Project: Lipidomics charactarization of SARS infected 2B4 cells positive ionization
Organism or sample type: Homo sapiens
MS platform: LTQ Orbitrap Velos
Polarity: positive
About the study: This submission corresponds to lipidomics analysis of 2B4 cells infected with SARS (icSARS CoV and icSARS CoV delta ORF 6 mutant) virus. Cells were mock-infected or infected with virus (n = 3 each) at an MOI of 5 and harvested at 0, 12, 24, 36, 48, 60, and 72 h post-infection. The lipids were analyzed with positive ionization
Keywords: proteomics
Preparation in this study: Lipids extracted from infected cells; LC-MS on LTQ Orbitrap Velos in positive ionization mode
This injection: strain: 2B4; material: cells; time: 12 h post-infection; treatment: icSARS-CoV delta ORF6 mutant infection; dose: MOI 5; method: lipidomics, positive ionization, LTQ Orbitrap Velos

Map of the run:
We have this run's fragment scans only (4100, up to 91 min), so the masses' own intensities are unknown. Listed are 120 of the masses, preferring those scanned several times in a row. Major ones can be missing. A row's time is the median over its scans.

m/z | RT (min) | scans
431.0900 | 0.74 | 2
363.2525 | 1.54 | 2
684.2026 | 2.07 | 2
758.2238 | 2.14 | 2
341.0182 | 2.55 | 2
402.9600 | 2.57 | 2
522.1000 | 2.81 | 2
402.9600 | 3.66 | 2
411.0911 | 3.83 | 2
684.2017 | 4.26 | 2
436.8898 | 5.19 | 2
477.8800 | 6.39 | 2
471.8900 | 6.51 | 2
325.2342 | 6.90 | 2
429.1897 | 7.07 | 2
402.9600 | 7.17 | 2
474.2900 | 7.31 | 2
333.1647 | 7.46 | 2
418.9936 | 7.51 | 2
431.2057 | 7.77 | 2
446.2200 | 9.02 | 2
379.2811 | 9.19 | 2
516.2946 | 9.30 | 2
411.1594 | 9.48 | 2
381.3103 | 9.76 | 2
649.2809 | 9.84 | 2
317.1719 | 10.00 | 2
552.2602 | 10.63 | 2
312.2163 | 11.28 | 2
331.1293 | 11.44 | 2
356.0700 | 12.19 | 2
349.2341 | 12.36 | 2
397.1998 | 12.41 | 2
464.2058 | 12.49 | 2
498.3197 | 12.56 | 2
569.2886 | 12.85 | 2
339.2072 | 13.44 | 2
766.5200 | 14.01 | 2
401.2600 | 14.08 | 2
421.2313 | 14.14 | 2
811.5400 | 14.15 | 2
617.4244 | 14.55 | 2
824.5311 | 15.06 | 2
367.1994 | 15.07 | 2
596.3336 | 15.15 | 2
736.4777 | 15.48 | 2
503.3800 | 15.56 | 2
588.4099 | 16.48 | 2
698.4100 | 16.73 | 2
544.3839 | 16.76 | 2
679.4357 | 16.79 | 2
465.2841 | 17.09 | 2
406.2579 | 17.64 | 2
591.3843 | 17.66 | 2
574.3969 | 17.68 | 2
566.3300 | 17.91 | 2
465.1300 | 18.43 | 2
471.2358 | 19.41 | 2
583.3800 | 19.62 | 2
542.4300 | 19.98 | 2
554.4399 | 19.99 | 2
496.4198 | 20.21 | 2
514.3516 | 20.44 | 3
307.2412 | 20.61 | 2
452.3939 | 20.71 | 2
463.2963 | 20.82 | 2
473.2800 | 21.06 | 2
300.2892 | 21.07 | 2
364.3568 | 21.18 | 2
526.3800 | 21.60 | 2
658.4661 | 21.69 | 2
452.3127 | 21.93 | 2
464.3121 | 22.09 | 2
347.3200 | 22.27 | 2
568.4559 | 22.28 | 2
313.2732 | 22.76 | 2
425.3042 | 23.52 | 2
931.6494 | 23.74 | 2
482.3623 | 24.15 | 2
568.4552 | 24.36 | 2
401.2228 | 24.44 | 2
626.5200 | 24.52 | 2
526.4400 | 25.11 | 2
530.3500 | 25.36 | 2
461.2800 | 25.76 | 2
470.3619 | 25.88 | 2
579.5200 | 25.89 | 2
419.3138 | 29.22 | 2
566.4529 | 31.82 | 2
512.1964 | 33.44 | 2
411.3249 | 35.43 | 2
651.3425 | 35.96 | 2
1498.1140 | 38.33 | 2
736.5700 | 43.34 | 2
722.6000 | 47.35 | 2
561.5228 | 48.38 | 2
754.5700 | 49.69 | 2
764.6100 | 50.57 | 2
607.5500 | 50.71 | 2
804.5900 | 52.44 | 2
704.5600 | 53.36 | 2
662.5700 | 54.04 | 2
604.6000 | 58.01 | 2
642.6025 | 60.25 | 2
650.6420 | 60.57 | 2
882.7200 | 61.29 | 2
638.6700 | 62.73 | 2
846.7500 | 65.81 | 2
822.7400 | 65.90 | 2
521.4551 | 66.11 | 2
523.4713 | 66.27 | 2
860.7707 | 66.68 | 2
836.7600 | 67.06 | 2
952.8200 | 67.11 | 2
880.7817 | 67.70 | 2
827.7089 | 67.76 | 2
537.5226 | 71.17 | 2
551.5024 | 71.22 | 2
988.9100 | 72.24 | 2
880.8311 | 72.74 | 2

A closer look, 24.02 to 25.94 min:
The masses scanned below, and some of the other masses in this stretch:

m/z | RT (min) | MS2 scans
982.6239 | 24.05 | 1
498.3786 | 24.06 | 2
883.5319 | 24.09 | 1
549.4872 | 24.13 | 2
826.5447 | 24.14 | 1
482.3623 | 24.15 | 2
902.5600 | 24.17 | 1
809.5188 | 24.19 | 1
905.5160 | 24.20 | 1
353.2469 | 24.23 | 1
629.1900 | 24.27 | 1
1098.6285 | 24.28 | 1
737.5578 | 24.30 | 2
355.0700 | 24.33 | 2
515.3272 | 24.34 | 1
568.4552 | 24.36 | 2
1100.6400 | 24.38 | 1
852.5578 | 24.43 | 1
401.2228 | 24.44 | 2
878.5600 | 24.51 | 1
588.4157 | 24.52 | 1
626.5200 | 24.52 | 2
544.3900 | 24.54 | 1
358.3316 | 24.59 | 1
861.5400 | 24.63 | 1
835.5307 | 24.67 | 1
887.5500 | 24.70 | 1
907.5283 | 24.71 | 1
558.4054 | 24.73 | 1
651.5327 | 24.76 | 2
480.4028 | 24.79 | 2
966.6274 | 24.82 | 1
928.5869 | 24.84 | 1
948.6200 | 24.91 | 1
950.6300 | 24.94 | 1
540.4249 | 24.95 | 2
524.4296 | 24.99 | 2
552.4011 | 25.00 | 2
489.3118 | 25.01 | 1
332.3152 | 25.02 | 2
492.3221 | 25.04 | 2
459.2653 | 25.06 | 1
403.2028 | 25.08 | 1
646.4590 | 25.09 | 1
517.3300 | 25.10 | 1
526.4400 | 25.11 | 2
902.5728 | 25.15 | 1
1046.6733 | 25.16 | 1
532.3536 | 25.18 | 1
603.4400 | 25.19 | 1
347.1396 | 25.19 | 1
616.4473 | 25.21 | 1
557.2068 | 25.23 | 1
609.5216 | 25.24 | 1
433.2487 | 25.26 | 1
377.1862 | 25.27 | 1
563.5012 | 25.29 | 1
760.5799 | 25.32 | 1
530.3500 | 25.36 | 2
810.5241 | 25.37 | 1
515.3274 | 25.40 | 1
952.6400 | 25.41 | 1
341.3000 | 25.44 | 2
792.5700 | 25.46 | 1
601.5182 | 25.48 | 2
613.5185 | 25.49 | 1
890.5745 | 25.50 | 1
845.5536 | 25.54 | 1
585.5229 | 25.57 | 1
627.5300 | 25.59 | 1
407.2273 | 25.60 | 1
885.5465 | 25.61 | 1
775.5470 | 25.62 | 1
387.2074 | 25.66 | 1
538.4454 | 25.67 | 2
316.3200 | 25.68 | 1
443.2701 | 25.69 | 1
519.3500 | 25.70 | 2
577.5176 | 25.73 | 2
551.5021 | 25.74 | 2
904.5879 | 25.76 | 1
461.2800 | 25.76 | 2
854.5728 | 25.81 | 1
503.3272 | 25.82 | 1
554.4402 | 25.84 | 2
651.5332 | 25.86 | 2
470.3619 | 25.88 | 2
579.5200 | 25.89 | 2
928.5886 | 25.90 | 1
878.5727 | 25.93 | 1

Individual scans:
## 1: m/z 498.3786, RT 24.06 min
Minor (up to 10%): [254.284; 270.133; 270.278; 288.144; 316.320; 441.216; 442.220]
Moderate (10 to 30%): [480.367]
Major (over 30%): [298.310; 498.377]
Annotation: Tentative formulas, best first: C28H52NO6+, score 0.85. If right, neutral C28H51NO6, [M+H]+. Under C28H52NO6+: fragment formulas: 480.367 C28H50NO5+, 316.320 C19H42NO2+, 298.310 C19H40NO+, 288.144 C13H22NO6+, 270.133 C13H20NO5+. Mass differences fit H2O to 480.367.

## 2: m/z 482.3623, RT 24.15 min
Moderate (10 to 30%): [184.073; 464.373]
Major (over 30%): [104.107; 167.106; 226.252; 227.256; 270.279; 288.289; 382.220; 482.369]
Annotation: By mass alone: 104.107 C5H14NO+.

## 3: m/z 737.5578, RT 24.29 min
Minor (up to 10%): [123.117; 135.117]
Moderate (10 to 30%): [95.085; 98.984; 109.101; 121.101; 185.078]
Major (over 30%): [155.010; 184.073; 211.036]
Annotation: Best ion formula, uncertain: C42H78N2O6P+.
Annotated peaks:
m/z 95.085 C7H11+
m/z 98.984 H4O4P+
m/z 109.101 C8H13+
m/z 121.101 C9H13+
m/z 123.117 C9H15+
m/z 135.117 C10H15+
m/z 155.010 C3H8O5P+
m/z 184.073 C5H15NO4P+
m/z 211.036 C6H12O6P+

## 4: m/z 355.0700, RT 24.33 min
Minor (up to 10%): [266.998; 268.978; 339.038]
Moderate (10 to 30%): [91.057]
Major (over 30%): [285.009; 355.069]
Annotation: Reads as siloxane background ion.

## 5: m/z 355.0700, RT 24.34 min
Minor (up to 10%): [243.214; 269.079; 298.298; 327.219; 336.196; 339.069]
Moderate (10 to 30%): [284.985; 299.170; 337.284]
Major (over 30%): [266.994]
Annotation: Reads as siloxane background ion. This scan alone may not settle the call.

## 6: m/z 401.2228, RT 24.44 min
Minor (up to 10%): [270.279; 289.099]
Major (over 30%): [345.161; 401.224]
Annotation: Tentative formulas, best first: C24H34O3P+, score 0.26. Mass differences fit C4H8 to 345.161.

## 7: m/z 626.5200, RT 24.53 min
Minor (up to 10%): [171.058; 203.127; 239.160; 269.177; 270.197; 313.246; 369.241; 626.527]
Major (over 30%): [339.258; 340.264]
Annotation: Best ion formula, uncertain: C41H69O4+. What was isolated is the M+1 isotope of that ion.

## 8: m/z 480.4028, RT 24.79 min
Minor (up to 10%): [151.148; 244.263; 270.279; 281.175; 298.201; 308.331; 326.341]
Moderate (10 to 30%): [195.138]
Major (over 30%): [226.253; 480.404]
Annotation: Best ion formula, uncertain: C29H54NO4+.
Annotated peaks:
m/z 195.138 C12H19O2+
m/z 226.253 C15H32N+
m/z 244.263 C15H34NO+
m/z 270.279 C17H36NO+
m/z 298.201 C16H28NO4+
m/z 308.331 C21H42N+
m/z 480.404 C29H54NO4+ precursor

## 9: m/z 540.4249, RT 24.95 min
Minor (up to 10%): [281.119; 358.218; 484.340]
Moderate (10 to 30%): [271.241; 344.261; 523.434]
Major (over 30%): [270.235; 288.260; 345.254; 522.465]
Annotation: Best ion formula, uncertain: C31H58NO6+.

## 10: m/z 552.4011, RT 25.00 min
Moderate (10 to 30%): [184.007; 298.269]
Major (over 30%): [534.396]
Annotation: The ion is C28H59NO7P+. This scan alone may not settle the call.

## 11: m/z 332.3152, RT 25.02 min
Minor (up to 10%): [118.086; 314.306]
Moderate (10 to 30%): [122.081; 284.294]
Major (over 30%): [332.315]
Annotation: Best ion formula, uncertain: C19H42NO3+.
Annotated peaks:
m/z 118.086 C5H12NO2+
m/z 122.081 C4H12NO3+
m/z 284.294 C18H38NO+ (loss of CH4O2)
m/z 314.306 C19H40NO2+ (loss of H2O)
m/z 332.315 C19H42NO3+ precursor

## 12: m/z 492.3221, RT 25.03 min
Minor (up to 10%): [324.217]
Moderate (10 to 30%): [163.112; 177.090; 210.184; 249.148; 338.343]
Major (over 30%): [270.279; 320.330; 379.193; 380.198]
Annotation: Tentative formulas, best first: C28H47NO4P+, score 0.20. By mass alone: 163.112 C11H15O+.

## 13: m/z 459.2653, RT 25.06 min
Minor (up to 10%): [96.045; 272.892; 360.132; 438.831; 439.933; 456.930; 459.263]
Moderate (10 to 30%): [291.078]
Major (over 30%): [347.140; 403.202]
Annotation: Best ion formula, uncertain: C27H40O4P+.
Annotated peaks:
m/z 291.078 C15H16O4P+
m/z 347.140 C19H24O4P+
m/z 403.202 C23H32O4P+ (loss of C4H8)
m/z 459.263 C27H40O4P+ precursor

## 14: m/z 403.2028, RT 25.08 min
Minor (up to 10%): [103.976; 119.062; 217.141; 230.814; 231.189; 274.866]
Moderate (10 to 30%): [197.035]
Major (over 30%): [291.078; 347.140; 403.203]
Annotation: Best ion formula, uncertain: C23H32O4P+.
Annotated peaks:
m/z 197.035 C9H10O3P+
m/z 291.078 C15H16O4P+
m/z 347.140 C19H24O4P+ (loss of C4H8)
m/z 403.203 C23H32O4P+ precursor
Candidates for C23H31O4P [M+H]+, with the chance of each:
Cc1cc2c(c(C(C)(C)C)c1)OP(=O)(O)Oc1c(cc(C)cc1C(C)(C)C)C2, p=31%
something else, p=69%

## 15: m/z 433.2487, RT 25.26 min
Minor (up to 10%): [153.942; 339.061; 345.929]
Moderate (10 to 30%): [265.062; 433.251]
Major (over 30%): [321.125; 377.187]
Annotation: Likely formula C25H37O4P ([M+H]+, ion C25H38O4P+).
Annotated peaks:
m/z 265.062 C13H14O4P+
m/z 321.125 C17H22O4P+
m/z 377.187 C21H30O4P+ (loss of C4H8)
m/z 433.251 C25H38O4P+ precursor

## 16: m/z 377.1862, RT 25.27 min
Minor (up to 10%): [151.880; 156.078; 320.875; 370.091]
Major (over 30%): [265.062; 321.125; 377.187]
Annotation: Best ion formula, uncertain: C21H30O4P+. This scan alone may not settle the call.
Annotated peaks:
m/z 265.062 C13H14O4P+
m/z 321.125 C17H22O4P+ (loss of C4H8)
m/z 377.187 C21H30O4P+ precursor

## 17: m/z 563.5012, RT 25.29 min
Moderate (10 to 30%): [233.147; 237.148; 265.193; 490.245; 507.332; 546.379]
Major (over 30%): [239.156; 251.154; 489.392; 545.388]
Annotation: The ion is C36H67O4+. This scan alone may not settle the call.

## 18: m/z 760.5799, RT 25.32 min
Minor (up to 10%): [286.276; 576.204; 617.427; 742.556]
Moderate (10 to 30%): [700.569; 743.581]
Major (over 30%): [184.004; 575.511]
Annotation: Best ion formula, uncertain: C42H83NO8P+. This scan alone may not settle the call.

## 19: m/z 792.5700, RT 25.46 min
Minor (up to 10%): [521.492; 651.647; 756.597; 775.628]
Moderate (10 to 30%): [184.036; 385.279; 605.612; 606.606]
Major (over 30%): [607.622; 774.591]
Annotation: Best ion formula, uncertain: C42H83NO10P+. This scan alone may not settle the call.

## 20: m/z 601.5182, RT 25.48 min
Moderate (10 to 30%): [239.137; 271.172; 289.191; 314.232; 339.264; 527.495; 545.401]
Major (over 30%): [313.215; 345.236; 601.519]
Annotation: Best ion formula, uncertain: C39H69O4+. This scan alone may not settle the call. Much of the strong signal is not assigned to this ion.

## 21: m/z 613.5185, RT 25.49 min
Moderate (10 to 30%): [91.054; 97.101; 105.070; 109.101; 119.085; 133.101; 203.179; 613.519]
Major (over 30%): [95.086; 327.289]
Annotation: Best ion formula, uncertain: C40H69O4+.
Annotated peaks:
m/z 91.054 C7H7+
m/z 95.086 C7H11+
m/z 97.101 C7H13+
m/z 105.070 C8H9+
m/z 109.101 C8H13+
m/z 119.085 C9H11+
m/z 133.101 C10H13+
m/z 203.179 C15H23+
m/z 327.289 C20H39O3+
m/z 613.519 C40H69O4+ precursor

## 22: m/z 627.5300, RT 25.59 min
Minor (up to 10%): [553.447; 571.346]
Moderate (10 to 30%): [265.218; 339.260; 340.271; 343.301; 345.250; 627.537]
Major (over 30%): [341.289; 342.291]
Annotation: Best ion formula, uncertain: C41H71O4+. This scan alone may not settle the call. Much of the strong signal is not assigned to this ion.

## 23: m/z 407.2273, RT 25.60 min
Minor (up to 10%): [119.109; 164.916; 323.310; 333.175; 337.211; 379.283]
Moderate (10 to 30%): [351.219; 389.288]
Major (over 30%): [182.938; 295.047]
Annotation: Best ion formula, uncertain: C20H39O4S2+. This scan alone may not settle the call. Much of the strong signal is not assigned to this ion.

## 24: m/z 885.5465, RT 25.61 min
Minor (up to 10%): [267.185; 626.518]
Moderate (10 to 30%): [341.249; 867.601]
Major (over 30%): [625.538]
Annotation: A weak lead: PI 38:5, C47H81O13P, [M+H]+. This scan alone may not settle the call.
Annotated peaks:
m/z 341.249 C23H33O2+
m/z 625.538 C38H73O6+

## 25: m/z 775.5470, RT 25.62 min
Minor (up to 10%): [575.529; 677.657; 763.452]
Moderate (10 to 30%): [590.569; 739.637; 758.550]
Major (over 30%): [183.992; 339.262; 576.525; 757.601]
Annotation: Best ion formula, uncertain: C42H80O10P+. This scan alone may not settle the call. Much of the strong signal is not assigned to this ion.

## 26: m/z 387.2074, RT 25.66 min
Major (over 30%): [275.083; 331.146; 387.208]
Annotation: Likely formula C24H31ClO2 ([M+H]+, ion C24H32ClO2+). This scan alone may not settle the call.
Annotated peaks:
m/z 275.083 C16H16ClO2+
m/z 331.146 C20H24ClO2+ (loss of C4H8)
m/z 387.208 C24H32ClO2+ precursor
Candidates for C24H31ClO2 [M+H]+, with the chance of each:
CC(C)(C)C1=CC(=C2C=C(C(C)(C)C)C(=O)C(C(C)(C)C)=C2)C=C(Cl)C1=O, p=31%
something else, p=69%

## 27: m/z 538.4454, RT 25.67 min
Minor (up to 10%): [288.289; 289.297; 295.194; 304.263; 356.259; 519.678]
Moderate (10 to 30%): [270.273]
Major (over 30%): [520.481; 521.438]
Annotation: Best ion formula, uncertain: C32H60NO5+. This scan alone may not settle the call. Much of the strong signal is not assigned to this ion.

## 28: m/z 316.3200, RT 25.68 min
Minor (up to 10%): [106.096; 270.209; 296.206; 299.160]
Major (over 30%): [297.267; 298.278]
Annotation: The ion is C19H42NO2+. This scan alone may not settle the call. Much of the strong signal is not assigned to this ion.

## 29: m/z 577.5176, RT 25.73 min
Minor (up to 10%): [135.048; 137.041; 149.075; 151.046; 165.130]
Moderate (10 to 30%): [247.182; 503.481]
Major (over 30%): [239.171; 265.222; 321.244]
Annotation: The ion is C37H69O4+. This scan alone may not settle the call.

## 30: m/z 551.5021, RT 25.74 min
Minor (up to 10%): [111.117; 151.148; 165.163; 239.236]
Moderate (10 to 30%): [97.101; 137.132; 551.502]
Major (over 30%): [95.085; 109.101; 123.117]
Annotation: The ion is C35H67O4+. Likely class: Glycerolipids.
Annotated peaks:
m/z 95.085 C7H11+
m/z 97.101 C7H13+
m/z 109.101 C8H13+
m/z 111.117 C8H15+
m/z 123.117 C9H15+
m/z 137.132 C10H17+
m/z 151.148 C11H19+
m/z 239.236 C16H31O+
m/z 551.502 C35H67O4+ precursor

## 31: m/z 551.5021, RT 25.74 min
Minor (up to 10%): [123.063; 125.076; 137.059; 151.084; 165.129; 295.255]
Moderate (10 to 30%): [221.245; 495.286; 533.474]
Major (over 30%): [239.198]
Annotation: The ion is C35H67O4+. This scan alone may not settle the call.

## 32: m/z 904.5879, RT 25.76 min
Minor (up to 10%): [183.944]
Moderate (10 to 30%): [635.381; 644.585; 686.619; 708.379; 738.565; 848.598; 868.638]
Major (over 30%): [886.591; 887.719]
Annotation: Best ion formula, uncertain: C47H87NO13P+. This scan alone may not settle the call.

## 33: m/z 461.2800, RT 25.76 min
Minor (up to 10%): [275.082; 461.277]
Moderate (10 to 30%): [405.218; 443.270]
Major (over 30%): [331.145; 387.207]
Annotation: Tentative formulas, best first: C27H42O4P+, score 0.82; C32H38NaO+, score 0.09. Under C27H42O4P+: assigned product ions: 443.270 C27H40O3P+, 405.218 C23H34O4P+, 387.207 C23H32O3P+, 331.145 C19H24O3P+, 275.082 C15H16O3P+. Mass differences fit H2O to 443.270, C4H8 to 405.218.

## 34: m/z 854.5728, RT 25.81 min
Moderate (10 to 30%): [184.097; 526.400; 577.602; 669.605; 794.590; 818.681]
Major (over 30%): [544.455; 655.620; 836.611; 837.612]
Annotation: Best ion formula, uncertain: C43H85NO13P+.
Annotated peaks:
m/z 184.097 C9H14NO3+
m/z 526.400 C30H57NO4P+
m/z 544.455 C31H62NO6+
m/z 655.620 C41H83O5+
m/z 669.605 C41H81O6+

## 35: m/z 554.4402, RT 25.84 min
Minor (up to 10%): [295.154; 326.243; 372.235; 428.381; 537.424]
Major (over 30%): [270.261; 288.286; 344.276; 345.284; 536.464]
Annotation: Best ion formula, uncertain: C32H60NO6+. This scan alone may not settle the call. Much of the strong signal is not assigned to this ion.

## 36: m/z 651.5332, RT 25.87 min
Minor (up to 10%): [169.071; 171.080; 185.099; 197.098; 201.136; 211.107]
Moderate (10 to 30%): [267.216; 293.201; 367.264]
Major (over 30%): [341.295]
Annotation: The ion is C43H71O4+. This scan alone may not settle the call. Much of the strong signal is not assigned to this ion.

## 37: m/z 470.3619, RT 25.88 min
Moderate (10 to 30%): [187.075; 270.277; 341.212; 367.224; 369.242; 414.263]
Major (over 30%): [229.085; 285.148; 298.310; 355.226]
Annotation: The ion is C30H48NO3+. This scan alone may not settle the call.
Annotated peaks:
m/z 187.075 C12H11O2+
m/z 229.085 C14H13O3+
m/z 285.148 C18H21O3+
m/z 298.310 C19H40NO+
m/z 341.212 C22H29O3+
m/z 355.226 C23H31O3+
m/z 369.242 C24H33O3+

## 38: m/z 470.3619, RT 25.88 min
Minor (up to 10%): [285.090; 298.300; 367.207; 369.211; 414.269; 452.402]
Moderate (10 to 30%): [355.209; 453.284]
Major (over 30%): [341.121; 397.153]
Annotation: The ion is C30H48NO3+. This scan alone may not settle the call. Much of the strong signal is not assigned to this ion.

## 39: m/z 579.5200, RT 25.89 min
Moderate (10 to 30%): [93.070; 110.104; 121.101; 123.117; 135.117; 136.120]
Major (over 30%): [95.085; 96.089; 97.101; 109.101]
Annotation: By mass alone: 135.117 C10H15+, 123.117 C9H15+, 121.101 C9H13+, 109.101 C8H13+, 97.101 C7H13+, 95.085 C7H11+, 93.070 C7H9+.

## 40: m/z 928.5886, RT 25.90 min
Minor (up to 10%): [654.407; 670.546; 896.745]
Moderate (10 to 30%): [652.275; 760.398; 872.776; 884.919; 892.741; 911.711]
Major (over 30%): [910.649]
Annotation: Best ion formula, uncertain: C49H87NO13P+. Much of the strong signal is not assigned to this ion.

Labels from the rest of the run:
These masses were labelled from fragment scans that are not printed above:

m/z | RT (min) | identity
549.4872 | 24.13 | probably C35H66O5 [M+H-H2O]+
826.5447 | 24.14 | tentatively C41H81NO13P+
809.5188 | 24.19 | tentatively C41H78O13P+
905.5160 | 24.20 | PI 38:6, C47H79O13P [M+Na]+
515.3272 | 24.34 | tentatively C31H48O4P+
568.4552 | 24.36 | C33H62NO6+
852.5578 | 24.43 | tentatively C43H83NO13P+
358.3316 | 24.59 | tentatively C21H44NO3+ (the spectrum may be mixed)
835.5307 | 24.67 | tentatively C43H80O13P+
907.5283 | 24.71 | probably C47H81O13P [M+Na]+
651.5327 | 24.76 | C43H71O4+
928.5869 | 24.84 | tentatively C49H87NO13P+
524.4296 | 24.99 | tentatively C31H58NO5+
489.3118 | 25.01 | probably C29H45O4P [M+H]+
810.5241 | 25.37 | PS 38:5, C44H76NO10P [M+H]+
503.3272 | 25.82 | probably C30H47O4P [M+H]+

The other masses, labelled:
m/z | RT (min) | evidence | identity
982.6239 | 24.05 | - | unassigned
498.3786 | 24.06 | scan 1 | unassigned
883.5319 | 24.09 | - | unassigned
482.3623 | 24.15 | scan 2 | unassigned
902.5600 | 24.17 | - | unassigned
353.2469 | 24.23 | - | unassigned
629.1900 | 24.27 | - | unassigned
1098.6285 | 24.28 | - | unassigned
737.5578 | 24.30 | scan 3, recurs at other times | tentatively C42H78N2O6P+ (perhaps background, or a peak's tail)
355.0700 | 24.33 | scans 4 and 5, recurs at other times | probably a siloxane background ion (perhaps background, or a peak's tail)
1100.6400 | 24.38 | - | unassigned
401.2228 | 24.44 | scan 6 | unassigned
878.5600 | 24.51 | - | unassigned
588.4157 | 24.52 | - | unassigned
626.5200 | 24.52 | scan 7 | perhaps an isotope peak of C41H69O4+
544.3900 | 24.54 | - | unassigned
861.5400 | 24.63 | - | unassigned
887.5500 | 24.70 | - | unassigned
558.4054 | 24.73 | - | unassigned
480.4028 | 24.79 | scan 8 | tentatively C29H54NO4+
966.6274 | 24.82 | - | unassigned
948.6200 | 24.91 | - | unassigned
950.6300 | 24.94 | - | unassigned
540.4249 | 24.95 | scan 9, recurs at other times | tentatively C31H58NO6+ (perhaps background, or a peak's tail)
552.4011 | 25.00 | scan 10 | probably C28H59NO7P+
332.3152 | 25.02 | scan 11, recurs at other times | tentatively C19H42NO3+ (perhaps background, or a peak's tail)
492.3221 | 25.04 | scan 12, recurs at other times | unassigned (perhaps background, or a peak's tail)
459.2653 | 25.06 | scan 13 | tentatively C27H40O4P+
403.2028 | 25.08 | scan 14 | tentatively C23H32O4P+
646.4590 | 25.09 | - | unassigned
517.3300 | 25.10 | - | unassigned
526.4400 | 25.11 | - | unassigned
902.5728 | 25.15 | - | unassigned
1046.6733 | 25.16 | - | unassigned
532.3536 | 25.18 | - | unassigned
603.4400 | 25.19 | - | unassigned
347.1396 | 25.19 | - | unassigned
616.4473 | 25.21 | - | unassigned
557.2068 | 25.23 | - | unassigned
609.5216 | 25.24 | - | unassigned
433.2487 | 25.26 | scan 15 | probably C25H37O4P [M+H]+
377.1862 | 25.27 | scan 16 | tentatively C21H30O4P+
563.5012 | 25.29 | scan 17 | probably C36H67O4+
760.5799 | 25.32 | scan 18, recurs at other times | tentatively C42H83NO8P+ (perhaps background, or a peak's tail)
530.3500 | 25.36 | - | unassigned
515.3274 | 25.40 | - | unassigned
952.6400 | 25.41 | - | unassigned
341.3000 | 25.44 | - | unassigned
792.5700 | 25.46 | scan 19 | tentatively C42H83NO10P+
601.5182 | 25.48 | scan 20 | tentatively C39H69O4+ (the spectrum may be mixed)
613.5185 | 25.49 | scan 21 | tentatively C40H69O4+
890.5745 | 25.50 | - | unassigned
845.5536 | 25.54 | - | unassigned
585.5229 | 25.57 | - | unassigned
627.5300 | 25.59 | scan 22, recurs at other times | tentatively C41H71O4+ (the spectrum may be mixed) (perhaps background, or a peak's tail)
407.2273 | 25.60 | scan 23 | tentatively C20H39O4S2+ (the spectrum may be mixed)
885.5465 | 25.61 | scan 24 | tentatively PI 38:5, C47H81O13P [M+H]+
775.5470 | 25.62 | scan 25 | tentatively C42H80O10P+ (the spectrum may be mixed)
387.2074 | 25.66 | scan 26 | probably C24H31ClO2 [M+H]+
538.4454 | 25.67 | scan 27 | tentatively C32H60NO5+ (the spectrum may be mixed)
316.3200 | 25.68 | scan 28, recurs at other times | probably C19H42NO2+ (the spectrum may be mixed) (perhaps background, or a peak's tail)
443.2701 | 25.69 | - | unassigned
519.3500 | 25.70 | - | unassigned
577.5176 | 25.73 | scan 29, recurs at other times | probably C37H69O4+ (perhaps background, or a peak's tail)
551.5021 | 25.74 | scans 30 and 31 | C35H67O4+
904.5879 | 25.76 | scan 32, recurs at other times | tentatively C47H87NO13P+ (perhaps background, or a peak's tail)
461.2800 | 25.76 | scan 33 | unassigned
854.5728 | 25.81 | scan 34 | tentatively C43H85NO13P+
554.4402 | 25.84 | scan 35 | tentatively C32H60NO6+ (the spectrum may be mixed)
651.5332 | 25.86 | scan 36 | probably C43H71O4+ (the spectrum may be mixed)
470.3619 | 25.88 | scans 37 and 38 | probably C30H48NO3+
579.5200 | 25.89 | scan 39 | unassigned
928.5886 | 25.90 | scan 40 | tentatively C49H87NO13P+ (the spectrum may be mixed)
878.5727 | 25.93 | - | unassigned